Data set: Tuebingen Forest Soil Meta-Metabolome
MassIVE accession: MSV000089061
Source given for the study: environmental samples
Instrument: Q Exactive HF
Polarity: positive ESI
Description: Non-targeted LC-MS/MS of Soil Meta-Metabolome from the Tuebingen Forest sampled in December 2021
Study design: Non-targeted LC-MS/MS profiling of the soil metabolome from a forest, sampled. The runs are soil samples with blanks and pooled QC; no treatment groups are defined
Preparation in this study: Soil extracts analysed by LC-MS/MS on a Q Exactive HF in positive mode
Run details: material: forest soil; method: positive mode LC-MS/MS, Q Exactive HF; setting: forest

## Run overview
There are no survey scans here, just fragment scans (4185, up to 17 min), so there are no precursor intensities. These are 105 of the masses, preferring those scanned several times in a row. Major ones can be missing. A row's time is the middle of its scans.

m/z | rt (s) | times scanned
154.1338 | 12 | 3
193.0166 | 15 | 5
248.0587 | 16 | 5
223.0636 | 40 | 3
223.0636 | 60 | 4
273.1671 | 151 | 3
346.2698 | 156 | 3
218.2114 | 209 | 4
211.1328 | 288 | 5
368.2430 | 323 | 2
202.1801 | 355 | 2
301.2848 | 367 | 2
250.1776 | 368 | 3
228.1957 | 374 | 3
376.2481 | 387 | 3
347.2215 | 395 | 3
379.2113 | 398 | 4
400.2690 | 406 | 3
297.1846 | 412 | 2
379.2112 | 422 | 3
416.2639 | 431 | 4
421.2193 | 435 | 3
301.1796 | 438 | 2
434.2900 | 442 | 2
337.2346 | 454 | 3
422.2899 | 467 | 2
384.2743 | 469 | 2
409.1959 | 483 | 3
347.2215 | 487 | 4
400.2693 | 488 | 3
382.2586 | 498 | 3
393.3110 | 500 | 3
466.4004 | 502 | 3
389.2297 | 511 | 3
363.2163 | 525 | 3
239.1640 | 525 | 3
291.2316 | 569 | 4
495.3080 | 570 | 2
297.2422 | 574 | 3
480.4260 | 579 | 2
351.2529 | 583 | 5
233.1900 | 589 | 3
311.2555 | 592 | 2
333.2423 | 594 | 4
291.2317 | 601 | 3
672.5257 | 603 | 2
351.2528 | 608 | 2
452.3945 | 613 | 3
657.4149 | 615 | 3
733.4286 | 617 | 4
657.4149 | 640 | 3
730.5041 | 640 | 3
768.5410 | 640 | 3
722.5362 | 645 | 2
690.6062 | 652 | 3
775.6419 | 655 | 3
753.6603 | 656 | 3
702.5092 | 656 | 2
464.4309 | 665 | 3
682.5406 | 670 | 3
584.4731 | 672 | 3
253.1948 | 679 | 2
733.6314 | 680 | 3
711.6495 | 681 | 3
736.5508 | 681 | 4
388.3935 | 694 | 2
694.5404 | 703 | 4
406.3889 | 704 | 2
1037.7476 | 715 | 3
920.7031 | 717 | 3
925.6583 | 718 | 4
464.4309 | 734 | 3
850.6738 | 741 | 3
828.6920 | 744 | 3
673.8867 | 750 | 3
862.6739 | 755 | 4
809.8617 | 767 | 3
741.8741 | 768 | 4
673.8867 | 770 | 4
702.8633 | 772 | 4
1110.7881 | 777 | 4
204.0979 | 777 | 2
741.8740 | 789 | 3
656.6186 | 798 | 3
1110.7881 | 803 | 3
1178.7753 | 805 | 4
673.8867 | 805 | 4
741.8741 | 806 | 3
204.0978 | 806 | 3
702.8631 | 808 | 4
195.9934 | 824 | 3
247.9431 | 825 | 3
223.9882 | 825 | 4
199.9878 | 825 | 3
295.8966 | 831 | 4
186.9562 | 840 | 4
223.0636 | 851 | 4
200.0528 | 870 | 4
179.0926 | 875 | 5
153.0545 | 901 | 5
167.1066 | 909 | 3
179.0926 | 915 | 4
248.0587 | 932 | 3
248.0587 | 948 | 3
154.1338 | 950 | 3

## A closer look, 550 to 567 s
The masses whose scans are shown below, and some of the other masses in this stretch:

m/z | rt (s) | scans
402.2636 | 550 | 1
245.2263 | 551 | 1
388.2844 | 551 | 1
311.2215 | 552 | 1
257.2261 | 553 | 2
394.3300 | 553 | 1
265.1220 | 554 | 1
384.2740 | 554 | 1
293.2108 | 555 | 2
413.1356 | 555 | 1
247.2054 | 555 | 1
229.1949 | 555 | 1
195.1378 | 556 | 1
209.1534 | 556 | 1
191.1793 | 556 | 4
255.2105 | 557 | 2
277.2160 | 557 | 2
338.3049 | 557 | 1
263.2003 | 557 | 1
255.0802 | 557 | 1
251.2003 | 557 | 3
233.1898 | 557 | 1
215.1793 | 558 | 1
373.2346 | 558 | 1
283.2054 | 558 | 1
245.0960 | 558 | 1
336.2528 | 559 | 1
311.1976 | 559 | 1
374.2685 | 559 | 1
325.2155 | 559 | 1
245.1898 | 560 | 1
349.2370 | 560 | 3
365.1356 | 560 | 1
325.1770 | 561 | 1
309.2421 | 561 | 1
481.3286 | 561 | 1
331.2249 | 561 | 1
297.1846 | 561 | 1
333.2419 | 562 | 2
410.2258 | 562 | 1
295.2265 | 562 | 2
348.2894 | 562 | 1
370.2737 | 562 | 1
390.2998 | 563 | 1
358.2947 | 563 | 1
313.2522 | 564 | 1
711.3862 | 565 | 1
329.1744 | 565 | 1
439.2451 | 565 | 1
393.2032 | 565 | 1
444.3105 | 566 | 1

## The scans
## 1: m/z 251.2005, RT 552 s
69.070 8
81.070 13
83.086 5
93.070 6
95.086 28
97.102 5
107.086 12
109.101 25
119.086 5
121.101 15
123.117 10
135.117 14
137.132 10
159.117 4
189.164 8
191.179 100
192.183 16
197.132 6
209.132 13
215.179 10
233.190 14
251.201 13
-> C16H27O2+; most likely C16H26O2 as [M+H]+. No structure assigned.
Assigned peaks:
m/z 69.070 C5H9+
m/z 81.070 C6H9+
m/z 83.086 C6H11+
m/z 93.070 C7H9+
m/z 95.086 C7H11+
m/z 97.102 C7H13+
m/z 107.086 C8H11+
m/z 109.101 C8H13+
m/z 119.086 C9H11+
m/z 123.117 C9H15+
m/z 135.117 C10H15+
m/z 137.132 C10H17+
m/z 189.164 C14H21+ (loss of C2H6O2)
m/z 191.179 C14H23+ (loss of C2H4O2)
m/z 215.179 C16H23+ (loss of 2 H2O)
m/z 233.190 C16H25O+ (loss of H2O)
m/z 251.201 C16H27O2+ (precursor)
Ranked candidates for C16H26O2 [M+H]+:
Sclareolide, CC1(C)CCCC2(C)C1CCC1(C)OC(=O)CC12: 0.38
CC1CCC2C(C)(C)CCCC23CC(=O)OC13C: 0.04
CC1CC2C(C)(C)CCCC2(C)C2CC(=O)OC12: 0.04
CC1CCCC2(C)C1CCC(C)C21CCC(=O)O1: 0.03
other: 0.51

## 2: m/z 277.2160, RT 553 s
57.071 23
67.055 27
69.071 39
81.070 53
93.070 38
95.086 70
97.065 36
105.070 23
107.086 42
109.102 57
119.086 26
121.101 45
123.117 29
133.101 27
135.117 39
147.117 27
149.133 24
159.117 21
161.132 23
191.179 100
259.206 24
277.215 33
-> Ion formula C18H29O2+; adduct and structure open.
Assigned peaks:
m/z 57.071 C4H9+
m/z 67.055 C5H7+
m/z 69.071 C5H9+
m/z 81.070 C6H9+
m/z 93.070 C7H9+
m/z 95.086 C7H11+
m/z 97.065 C6H9O+
m/z 105.070 C8H9+
m/z 107.086 C8H11+
m/z 109.102 C8H13+
m/z 119.086 C9H11+
m/z 123.117 C9H15+
m/z 135.117 C10H15+
m/z 147.117 C11H15+
m/z 149.133 C11H17+
m/z 159.117 C12H15+
m/z 161.132 C12H17+
m/z 191.179 C14H23+ (loss of C4H6O2)
m/z 259.206 C18H27O+ (loss of H2O)
m/z 277.215 C18H29O2+ (precursor)

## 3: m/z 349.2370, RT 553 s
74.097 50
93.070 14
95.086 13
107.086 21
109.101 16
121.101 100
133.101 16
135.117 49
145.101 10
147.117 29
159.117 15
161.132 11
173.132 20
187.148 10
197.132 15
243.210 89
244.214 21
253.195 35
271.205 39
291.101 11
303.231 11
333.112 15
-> Ion formula C21H33O4+; adduct and structure open.
Assigned peaks:
m/z 93.070 C7H9+
m/z 95.086 C7H11+
m/z 107.086 C8H11+
m/z 109.101 C8H13+
m/z 135.117 C10H15+
m/z 145.101 C11H13+
m/z 147.117 C11H15+
m/z 159.117 C12H15+
m/z 161.132 C12H17+
m/z 173.132 C13H17+
m/z 187.148 C14H19+
m/z 243.210 C18H27+
m/z 253.195 C19H25+
m/z 271.205 C19H27O+ (loss of C2H6O3)
m/z 303.231 C20H31O2+ (loss of CH2O2)

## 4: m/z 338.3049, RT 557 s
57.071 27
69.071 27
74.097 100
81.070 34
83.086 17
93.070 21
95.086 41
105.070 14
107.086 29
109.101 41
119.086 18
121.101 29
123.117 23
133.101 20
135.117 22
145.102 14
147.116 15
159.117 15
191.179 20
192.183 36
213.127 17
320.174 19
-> Ion formula C21H40NO2+; adduct and structure open.
Assigned peaks:
m/z 57.071 C4H9+
m/z 69.071 C5H9+
m/z 81.070 C6H9+
m/z 83.086 C6H11+
m/z 93.070 C7H9+
m/z 95.086 C7H11+
m/z 105.070 C8H9+
m/z 107.086 C8H11+
m/z 109.101 C8H13+
m/z 119.086 C9H11+
m/z 123.117 C9H15+
m/z 135.117 C10H15+
m/z 145.102 C11H13+
m/z 147.116 C11H15+
m/z 159.117 C12H15+
m/z 191.179 C14H23+

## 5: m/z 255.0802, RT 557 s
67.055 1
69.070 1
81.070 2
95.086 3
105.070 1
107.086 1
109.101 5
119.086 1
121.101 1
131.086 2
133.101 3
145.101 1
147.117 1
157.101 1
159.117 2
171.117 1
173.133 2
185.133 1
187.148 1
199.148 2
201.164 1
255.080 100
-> Small ions: 171.117 C13H15+, 159.117 C12H15+, 157.101 C12H13+, 145.101 C11H13+, 131.086 C10H11+, 119.086 C9H11+, 109.101 C8H13+, 107.086 C8H11+, 105.070 C8H9+, 95.086 C7H11+, 81.070 C6H9+, 69.070 C5H9+.

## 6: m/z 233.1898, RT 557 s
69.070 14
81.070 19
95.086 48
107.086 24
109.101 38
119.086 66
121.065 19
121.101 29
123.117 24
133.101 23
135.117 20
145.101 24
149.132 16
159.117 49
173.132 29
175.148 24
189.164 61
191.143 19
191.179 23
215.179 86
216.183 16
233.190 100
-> Ion formula C16H25O+; adduct and structure open.
Assigned peaks:
m/z 69.070 C5H9+
m/z 81.070 C6H9+
m/z 95.086 C7H11+
m/z 107.086 C8H11+
m/z 109.101 C8H13+
m/z 119.086 C9H11+
m/z 121.065 C8H9O+
m/z 123.117 C9H15+
m/z 135.117 C10H15+ (loss of C6H10O)
m/z 145.101 C11H13+ (loss of C5H12O)
m/z 149.132 C11H17+ (loss of C5H8O)
m/z 159.117 C12H15+ (loss of C4H10O)
m/z 173.132 C13H17+ (loss of C3H8O)
m/z 175.148 C13H19+ (loss of C3H6O)
m/z 189.164 C14H21+ (loss of C2H4O)
m/z 191.143 C13H19O+ (loss of C3H6)
m/z 191.179 C14H23+ (loss of C2H2O)
m/z 215.179 C16H23+ (loss of H2O)
m/z 233.190 C16H25O+ (precursor)

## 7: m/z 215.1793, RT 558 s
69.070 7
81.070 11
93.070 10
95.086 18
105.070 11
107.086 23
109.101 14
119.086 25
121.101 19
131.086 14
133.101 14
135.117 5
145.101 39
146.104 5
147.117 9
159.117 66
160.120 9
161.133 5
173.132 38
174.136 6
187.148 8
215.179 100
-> Ion formula C16H23+; adduct and structure open.
Assigned peaks:
m/z 69.070 C5H9+
m/z 81.070 C6H9+
m/z 93.070 C7H9+
m/z 95.086 C7H11+
m/z 105.070 C8H9+
m/z 107.086 C8H11+
m/z 109.101 C8H13+
m/z 119.086 C9H11+ (loss of C7H12)
m/z 131.086 C10H11+ (loss of C6H12)
m/z 135.117 C10H15+ (loss of C6H8)
m/z 145.101 C11H13+ (loss of C5H10)
m/z 147.117 C11H15+ (loss of C5H8)
m/z 159.117 C12H15+ (loss of C4H8)
m/z 161.133 C12H17+ (loss of C4H6)
m/z 173.132 C13H17+ (loss of C3H6)
m/z 187.148 C14H19+ (loss of C2H4)
m/z 215.179 C16H23+ (precursor)

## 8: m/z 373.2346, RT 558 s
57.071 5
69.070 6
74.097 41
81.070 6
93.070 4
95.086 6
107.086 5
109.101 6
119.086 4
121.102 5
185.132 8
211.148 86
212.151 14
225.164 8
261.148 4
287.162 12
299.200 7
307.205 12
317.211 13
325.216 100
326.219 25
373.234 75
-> Best ion formula, uncertain: C21H34NaO4+. Another ion of the same compound would help confirm this.

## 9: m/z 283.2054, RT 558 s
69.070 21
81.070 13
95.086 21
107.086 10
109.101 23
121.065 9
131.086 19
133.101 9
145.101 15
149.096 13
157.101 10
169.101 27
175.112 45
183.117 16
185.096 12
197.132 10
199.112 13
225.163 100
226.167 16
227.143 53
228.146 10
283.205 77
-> Ion formula C20H27O+; adduct and structure open.
Assigned peaks:
m/z 69.070 C5H9+
m/z 81.070 C6H9+
m/z 95.086 C7H11+
m/z 107.086 C8H11+
m/z 109.101 C8H13+
m/z 121.065 C8H9O+
m/z 131.086 C10H11+
m/z 145.101 C11H13+
m/z 149.096 C10H13O+
m/z 157.101 C12H13+
m/z 169.101 C13H13+
m/z 175.112 C12H15O+
m/z 183.117 C14H15+
m/z 185.096 C13H13O+ (loss of C7H14)
m/z 197.132 C15H17+ (loss of C5H10O)
m/z 199.112 C14H15O+ (loss of C6H12)
m/z 225.163 C17H21+ (loss of C3H6O)
m/z 227.143 C16H19O+ (loss of C4H8)
m/z 283.205 C20H27O+ (precursor)

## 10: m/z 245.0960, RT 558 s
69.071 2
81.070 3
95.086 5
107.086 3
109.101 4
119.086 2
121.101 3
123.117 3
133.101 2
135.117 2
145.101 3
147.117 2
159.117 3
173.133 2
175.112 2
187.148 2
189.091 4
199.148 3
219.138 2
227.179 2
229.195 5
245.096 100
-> Small ions: 123.117 C9H15+, 119.086 C9H11+, 109.101 C8H13+, 107.086 C8H11+, 95.086 C7H11+, 81.070 C6H9+.

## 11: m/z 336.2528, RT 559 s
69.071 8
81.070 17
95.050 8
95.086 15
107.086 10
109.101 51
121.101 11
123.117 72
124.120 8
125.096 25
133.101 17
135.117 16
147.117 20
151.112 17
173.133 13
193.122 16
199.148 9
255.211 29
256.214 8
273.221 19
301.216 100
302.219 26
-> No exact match. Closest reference: 6-acetyloxy-7-ethenyl-1,4a,7-trimethyl-3,4,4b,5,6,8,10,10a-octahydro-2H-phenanthrene-1-carboxylic acid, C=CC1(C)CC2=CCC3C(C)(C(=O)O)CCCC3(C)C2CC1OC(C)=O ([M+NH4]+ 378.2639), shifted by -42.0106 (-C2H2O). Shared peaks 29, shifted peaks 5. Ion C20H34NO3+, neutral C20H30O3. The link is tentative.
Assigned peaks:
m/z 81.070 C6H9+
m/z 95.086 C7H11+
m/z 107.086 C8H11+
m/z 109.101 C8H13+
m/z 123.117 C9H15+
m/z 125.096 C8H13O+
m/z 135.117 C10H15+
m/z 147.117 C11H15+
m/z 151.112 C10H15O+
m/z 173.133 C13H17+
m/z 193.122 C12H17O2+
m/z 255.211 C19H27+
m/z 301.216 C20H29O2+ (loss of H2O + NH3)

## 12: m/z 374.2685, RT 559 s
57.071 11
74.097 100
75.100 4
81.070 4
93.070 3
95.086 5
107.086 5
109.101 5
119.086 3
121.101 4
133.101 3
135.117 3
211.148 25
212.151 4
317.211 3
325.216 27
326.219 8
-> Ion formula C23H36NO3+; adduct and structure open.
Assigned peaks:
m/z 57.071 C4H9+
m/z 95.086 C7H11+
m/z 107.086 C8H11+
m/z 109.101 C8H13+
m/z 211.148 C16H19+
m/z 325.216 C22H29O2+

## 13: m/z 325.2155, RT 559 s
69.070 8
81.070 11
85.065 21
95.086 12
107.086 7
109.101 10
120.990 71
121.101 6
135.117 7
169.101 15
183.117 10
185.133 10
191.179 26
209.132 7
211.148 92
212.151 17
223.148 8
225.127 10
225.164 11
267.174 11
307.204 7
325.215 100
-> Best ion formula, uncertain: C22H29O2+.
Assigned peaks:
m/z 69.070 C5H9+
m/z 81.070 C6H9+
m/z 85.065 C5H9O+
m/z 95.086 C7H11+
m/z 107.086 C8H11+
m/z 109.101 C8H13+
m/z 135.117 C10H15+
m/z 169.101 C13H13+
m/z 183.117 C14H15+
m/z 185.133 C14H17+
m/z 191.179 C14H23+
m/z 209.132 C16H17+
m/z 211.148 C16H19+
m/z 223.148 C17H19+
m/z 225.127 C16H17O+
m/z 225.164 C17H21+
m/z 267.174 C19H23O+ (loss of C3H6O)
m/z 325.215 C22H29O2+ (precursor)

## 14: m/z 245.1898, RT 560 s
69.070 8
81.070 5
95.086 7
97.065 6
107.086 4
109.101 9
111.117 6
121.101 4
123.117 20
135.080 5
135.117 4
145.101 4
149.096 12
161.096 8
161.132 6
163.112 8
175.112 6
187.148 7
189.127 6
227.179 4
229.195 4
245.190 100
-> Ion formula C17H25O+; adduct and structure open.
Assigned peaks:
m/z 69.070 C5H9+
m/z 81.070 C6H9+
m/z 95.086 C7H11+
m/z 97.065 C6H9O+
m/z 107.086 C8H11+
m/z 109.101 C8H13+
m/z 111.117 C8H15+
m/z 123.117 C9H15+
m/z 135.080 C9H11O+
m/z 135.117 C10H15+
m/z 145.101 C11H13+
m/z 149.096 C10H13O+ (loss of C7H12)
m/z 161.096 C11H13O+ (loss of C6H12)
m/z 161.132 C12H17+ (loss of C5H8O)
m/z 163.112 C11H15O+ (loss of C6H10)
m/z 175.112 C12H15O+ (loss of C5H10)
m/z 187.148 C14H19+ (loss of C3H6O)
m/z 189.127 C13H17O+ (loss of C4H8)
m/z 227.179 C17H23+ (loss of H2O)
m/z 245.190 C17H25O+ (precursor)

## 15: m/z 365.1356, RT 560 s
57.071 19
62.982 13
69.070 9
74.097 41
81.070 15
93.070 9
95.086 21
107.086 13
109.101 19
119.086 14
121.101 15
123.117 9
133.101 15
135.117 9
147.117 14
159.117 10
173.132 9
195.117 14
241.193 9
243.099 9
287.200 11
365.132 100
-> Small ions: 159.117 C12H15+, 147.117 C11H15+, 135.117 C10H15+, 123.117 C9H15+, 119.086 C9H11+, 109.101 C8H13+, 107.086 C8H11+, 95.086 C7H11+, 93.070 C7H9+, 81.070 C6H9+, 74.097 C4H12N+, 69.070 C5H9+.

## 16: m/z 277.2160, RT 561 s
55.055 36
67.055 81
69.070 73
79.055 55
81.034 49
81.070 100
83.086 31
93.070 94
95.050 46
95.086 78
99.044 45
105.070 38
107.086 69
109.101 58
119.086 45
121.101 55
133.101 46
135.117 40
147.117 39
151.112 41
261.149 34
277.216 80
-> Ion formula C18H29O2+; adduct and structure open.
Assigned peaks:
m/z 55.055 C4H7+
m/z 67.055 C5H7+
m/z 69.070 C5H9+
m/z 79.055 C6H7+
m/z 81.034 C5H5O+
m/z 81.070 C6H9+
m/z 83.086 C6H11+
m/z 93.070 C7H9+
m/z 95.050 C6H7O+
m/z 95.086 C7H11+
m/z 99.044 C5H7O2+
m/z 105.070 C8H9+
m/z 107.086 C8H11+
m/z 109.101 C8H13+
m/z 119.086 C9H11+
m/z 135.117 C10H15+
m/z 147.117 C11H15+
m/z 151.112 C10H15O+
m/z 277.216 C18H29O2+ (precursor)

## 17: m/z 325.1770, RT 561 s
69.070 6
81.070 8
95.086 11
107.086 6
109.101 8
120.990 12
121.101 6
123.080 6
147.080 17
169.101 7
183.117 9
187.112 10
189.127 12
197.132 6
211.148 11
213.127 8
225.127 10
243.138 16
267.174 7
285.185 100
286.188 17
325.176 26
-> Best ion formula, uncertain: C19H26NaO3+. Another ion of the same compound would help confirm this.
Assigned peaks:
m/z 69.070 C5H9+
m/z 81.070 C6H9+
m/z 95.086 C7H11+
m/z 107.086 C8H11+
m/z 109.101 C8H13+
m/z 120.990 C4H2NaO3+
m/z 123.080 C8H11O+
m/z 147.080 C10H11O+
m/z 169.101 C13H13+
m/z 183.117 C14H15+
m/z 187.112 C13H15O+
m/z 189.127 C13H17O+
m/z 197.132 C15H17+
m/z 211.148 C16H19+
m/z 213.127 C15H17O+
m/z 225.127 C16H17O+
m/z 243.138 C16H19O2+ (loss of C3H7NaO)
m/z 267.174 C19H23O+
m/z 285.185 C19H25O2+ (loss of HNaO)
m/z 325.176 C19H26NaO3+ (precursor)

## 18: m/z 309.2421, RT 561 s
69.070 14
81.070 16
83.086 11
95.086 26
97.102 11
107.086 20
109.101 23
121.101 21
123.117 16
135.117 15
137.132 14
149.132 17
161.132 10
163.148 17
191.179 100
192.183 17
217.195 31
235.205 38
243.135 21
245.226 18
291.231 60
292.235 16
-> Ion formula C19H33O3+; adduct and structure open.
Assigned peaks:
m/z 69.070 C5H9+
m/z 81.070 C6H9+
m/z 83.086 C6H11+
m/z 95.086 C7H11+
m/z 97.102 C7H13+
m/z 107.086 C8H11+
m/z 109.101 C8H13+
m/z 123.117 C9H15+
m/z 135.117 C10H15+
m/z 137.132 C10H17+
m/z 149.132 C11H17+
m/z 161.132 C12H17+
m/z 163.148 C12H19+
m/z 191.179 C14H23+
m/z 217.195 C16H25+ (loss of C3H8O3)
m/z 235.205 C16H27O+ (loss of C3H6O2)
m/z 245.226 C18H29+ (loss of CH2O2 + H2O)
m/z 291.231 C19H31O2+ (loss of H2O)

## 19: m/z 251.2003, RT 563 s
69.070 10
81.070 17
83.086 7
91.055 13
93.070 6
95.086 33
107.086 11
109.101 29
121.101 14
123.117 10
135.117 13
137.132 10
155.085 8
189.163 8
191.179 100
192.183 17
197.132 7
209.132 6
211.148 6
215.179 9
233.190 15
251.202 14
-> C16H27O2+; most likely C16H26O2 as [M+H]+. No structure assigned.
Assigned peaks:
m/z 69.070 C5H9+
m/z 81.070 C6H9+
m/z 83.086 C6H11+
m/z 91.055 C7H7+
m/z 93.070 C7H9+
m/z 95.086 C7H11+
m/z 107.086 C8H11+
m/z 109.101 C8H13+
m/z 123.117 C9H15+
m/z 135.117 C10H15+
m/z 137.132 C10H17+
m/z 189.163 C14H21+ (loss of C2H6O2)
m/z 191.179 C14H23+ (loss of C2H4O2)
m/z 215.179 C16H23+ (loss of 2 H2O)
m/z 233.190 C16H25O+ (loss of H2O)
m/z 251.202 C16H27O2+ (precursor)
Ranked candidates for C16H26O2 [M+H]+:
Sclareolide, CC1(C)CCCC2(C)C1CCC1(C)OC(=O)CC12: 0.38
CC1CCC2C(C)(C)CCCC23CC(=O)OC13C: 0.04
CC1CC2C(C)(C)CCCC2(C)C2CC(=O)OC12: 0.04
CC1CCCC2(C)C1CCC(C)C21CCC(=O)O1: 0.03
other: 0.51

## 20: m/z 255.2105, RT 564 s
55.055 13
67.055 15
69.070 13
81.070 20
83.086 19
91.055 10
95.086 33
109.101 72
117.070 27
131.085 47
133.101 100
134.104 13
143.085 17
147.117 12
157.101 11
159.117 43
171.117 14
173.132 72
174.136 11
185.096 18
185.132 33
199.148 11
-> Ion formula C19H27+; adduct and structure open.
Assigned peaks:
m/z 55.055 C4H7+
m/z 67.055 C5H7+
m/z 69.070 C5H9+
m/z 81.070 C6H9+
m/z 83.086 C6H11+
m/z 91.055 C7H7+
m/z 95.086 C7H11+
m/z 109.101 C8H13+
m/z 117.070 C9H9+
m/z 131.085 C10H11+
m/z 143.085 C11H11+
m/z 147.117 C11H15+
m/z 157.101 C12H13+ (loss of C7H14)
m/z 159.117 C12H15+ (loss of C7H12)
m/z 171.117 C13H15+ (loss of C6H12)
m/z 173.132 C13H17+ (loss of C6H10)
m/z 185.132 C14H17+ (loss of C5H10)
m/z 199.148 C15H19+ (loss of C4H8)

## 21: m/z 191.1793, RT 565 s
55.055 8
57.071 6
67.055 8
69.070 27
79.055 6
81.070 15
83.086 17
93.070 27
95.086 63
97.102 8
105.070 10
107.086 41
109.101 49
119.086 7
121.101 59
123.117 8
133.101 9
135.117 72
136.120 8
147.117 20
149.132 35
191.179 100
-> Ion formula C14H23+; adduct and structure open.
Assigned peaks:
m/z 55.055 C4H7+
m/z 57.071 C4H9+
m/z 67.055 C5H7+
m/z 69.070 C5H9+
m/z 79.055 C6H7+
m/z 81.070 C6H9+
m/z 83.086 C6H11+
m/z 93.070 C7H9+ (loss of C7H14)
m/z 95.086 C7H11+ (loss of C7H12)
m/z 97.102 C7H13+ (loss of C7H10)
m/z 105.070 C8H9+ (loss of C6H14)
m/z 107.086 C8H11+ (loss of C6H12)
m/z 109.101 C8H13+ (loss of C6H10)
m/z 119.086 C9H11+ (loss of C5H12)
m/z 123.117 C9H15+ (loss of C5H8)
m/z 135.117 C10H15+ (loss of C4H8)
m/z 147.117 C11H15+ (loss of C3H8)
m/z 149.132 C11H17+ (loss of C3H6)
m/z 191.179 C14H23+ (precursor)

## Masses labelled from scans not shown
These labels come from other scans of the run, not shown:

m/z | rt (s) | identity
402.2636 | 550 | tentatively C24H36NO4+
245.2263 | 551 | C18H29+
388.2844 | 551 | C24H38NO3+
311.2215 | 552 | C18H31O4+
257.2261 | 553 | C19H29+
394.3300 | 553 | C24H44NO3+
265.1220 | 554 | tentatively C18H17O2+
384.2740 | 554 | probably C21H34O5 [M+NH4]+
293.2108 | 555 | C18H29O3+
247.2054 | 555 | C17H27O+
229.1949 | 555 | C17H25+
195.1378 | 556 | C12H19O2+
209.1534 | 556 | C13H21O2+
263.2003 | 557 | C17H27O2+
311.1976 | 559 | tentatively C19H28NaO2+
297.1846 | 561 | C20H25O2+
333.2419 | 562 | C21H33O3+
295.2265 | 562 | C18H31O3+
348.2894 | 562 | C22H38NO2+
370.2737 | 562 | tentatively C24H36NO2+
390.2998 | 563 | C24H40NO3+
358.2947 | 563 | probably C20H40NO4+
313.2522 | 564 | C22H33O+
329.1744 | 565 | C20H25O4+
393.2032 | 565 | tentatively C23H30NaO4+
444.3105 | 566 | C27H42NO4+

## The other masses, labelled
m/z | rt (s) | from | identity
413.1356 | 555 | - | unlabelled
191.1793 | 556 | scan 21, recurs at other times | C14H23+ (perhaps background, or a peak's tail)
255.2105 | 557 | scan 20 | C19H27+
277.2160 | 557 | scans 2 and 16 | C18H29O2+
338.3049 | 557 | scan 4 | C21H40NO2+
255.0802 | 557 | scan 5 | unlabelled
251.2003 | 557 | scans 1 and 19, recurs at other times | probably C16H26O2 [M+H]+ (perhaps background, or a peak's tail)
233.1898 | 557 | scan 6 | C16H25O+
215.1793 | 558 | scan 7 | C16H23+
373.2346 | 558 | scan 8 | tentatively C21H34NaO4+
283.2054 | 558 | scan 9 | C20H27O+
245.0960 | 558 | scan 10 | unlabelled
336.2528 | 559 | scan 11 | probably C20H30O3 [M+NH4]+
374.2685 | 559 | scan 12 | C23H36NO3+
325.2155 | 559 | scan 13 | tentatively C22H29O2+
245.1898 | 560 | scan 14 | C17H25O+
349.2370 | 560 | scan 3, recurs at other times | C21H33O4+ (perhaps background, or a peak's tail)
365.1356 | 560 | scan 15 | unlabelled
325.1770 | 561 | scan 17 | tentatively C19H26NaO3+
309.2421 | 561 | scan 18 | C19H33O3+
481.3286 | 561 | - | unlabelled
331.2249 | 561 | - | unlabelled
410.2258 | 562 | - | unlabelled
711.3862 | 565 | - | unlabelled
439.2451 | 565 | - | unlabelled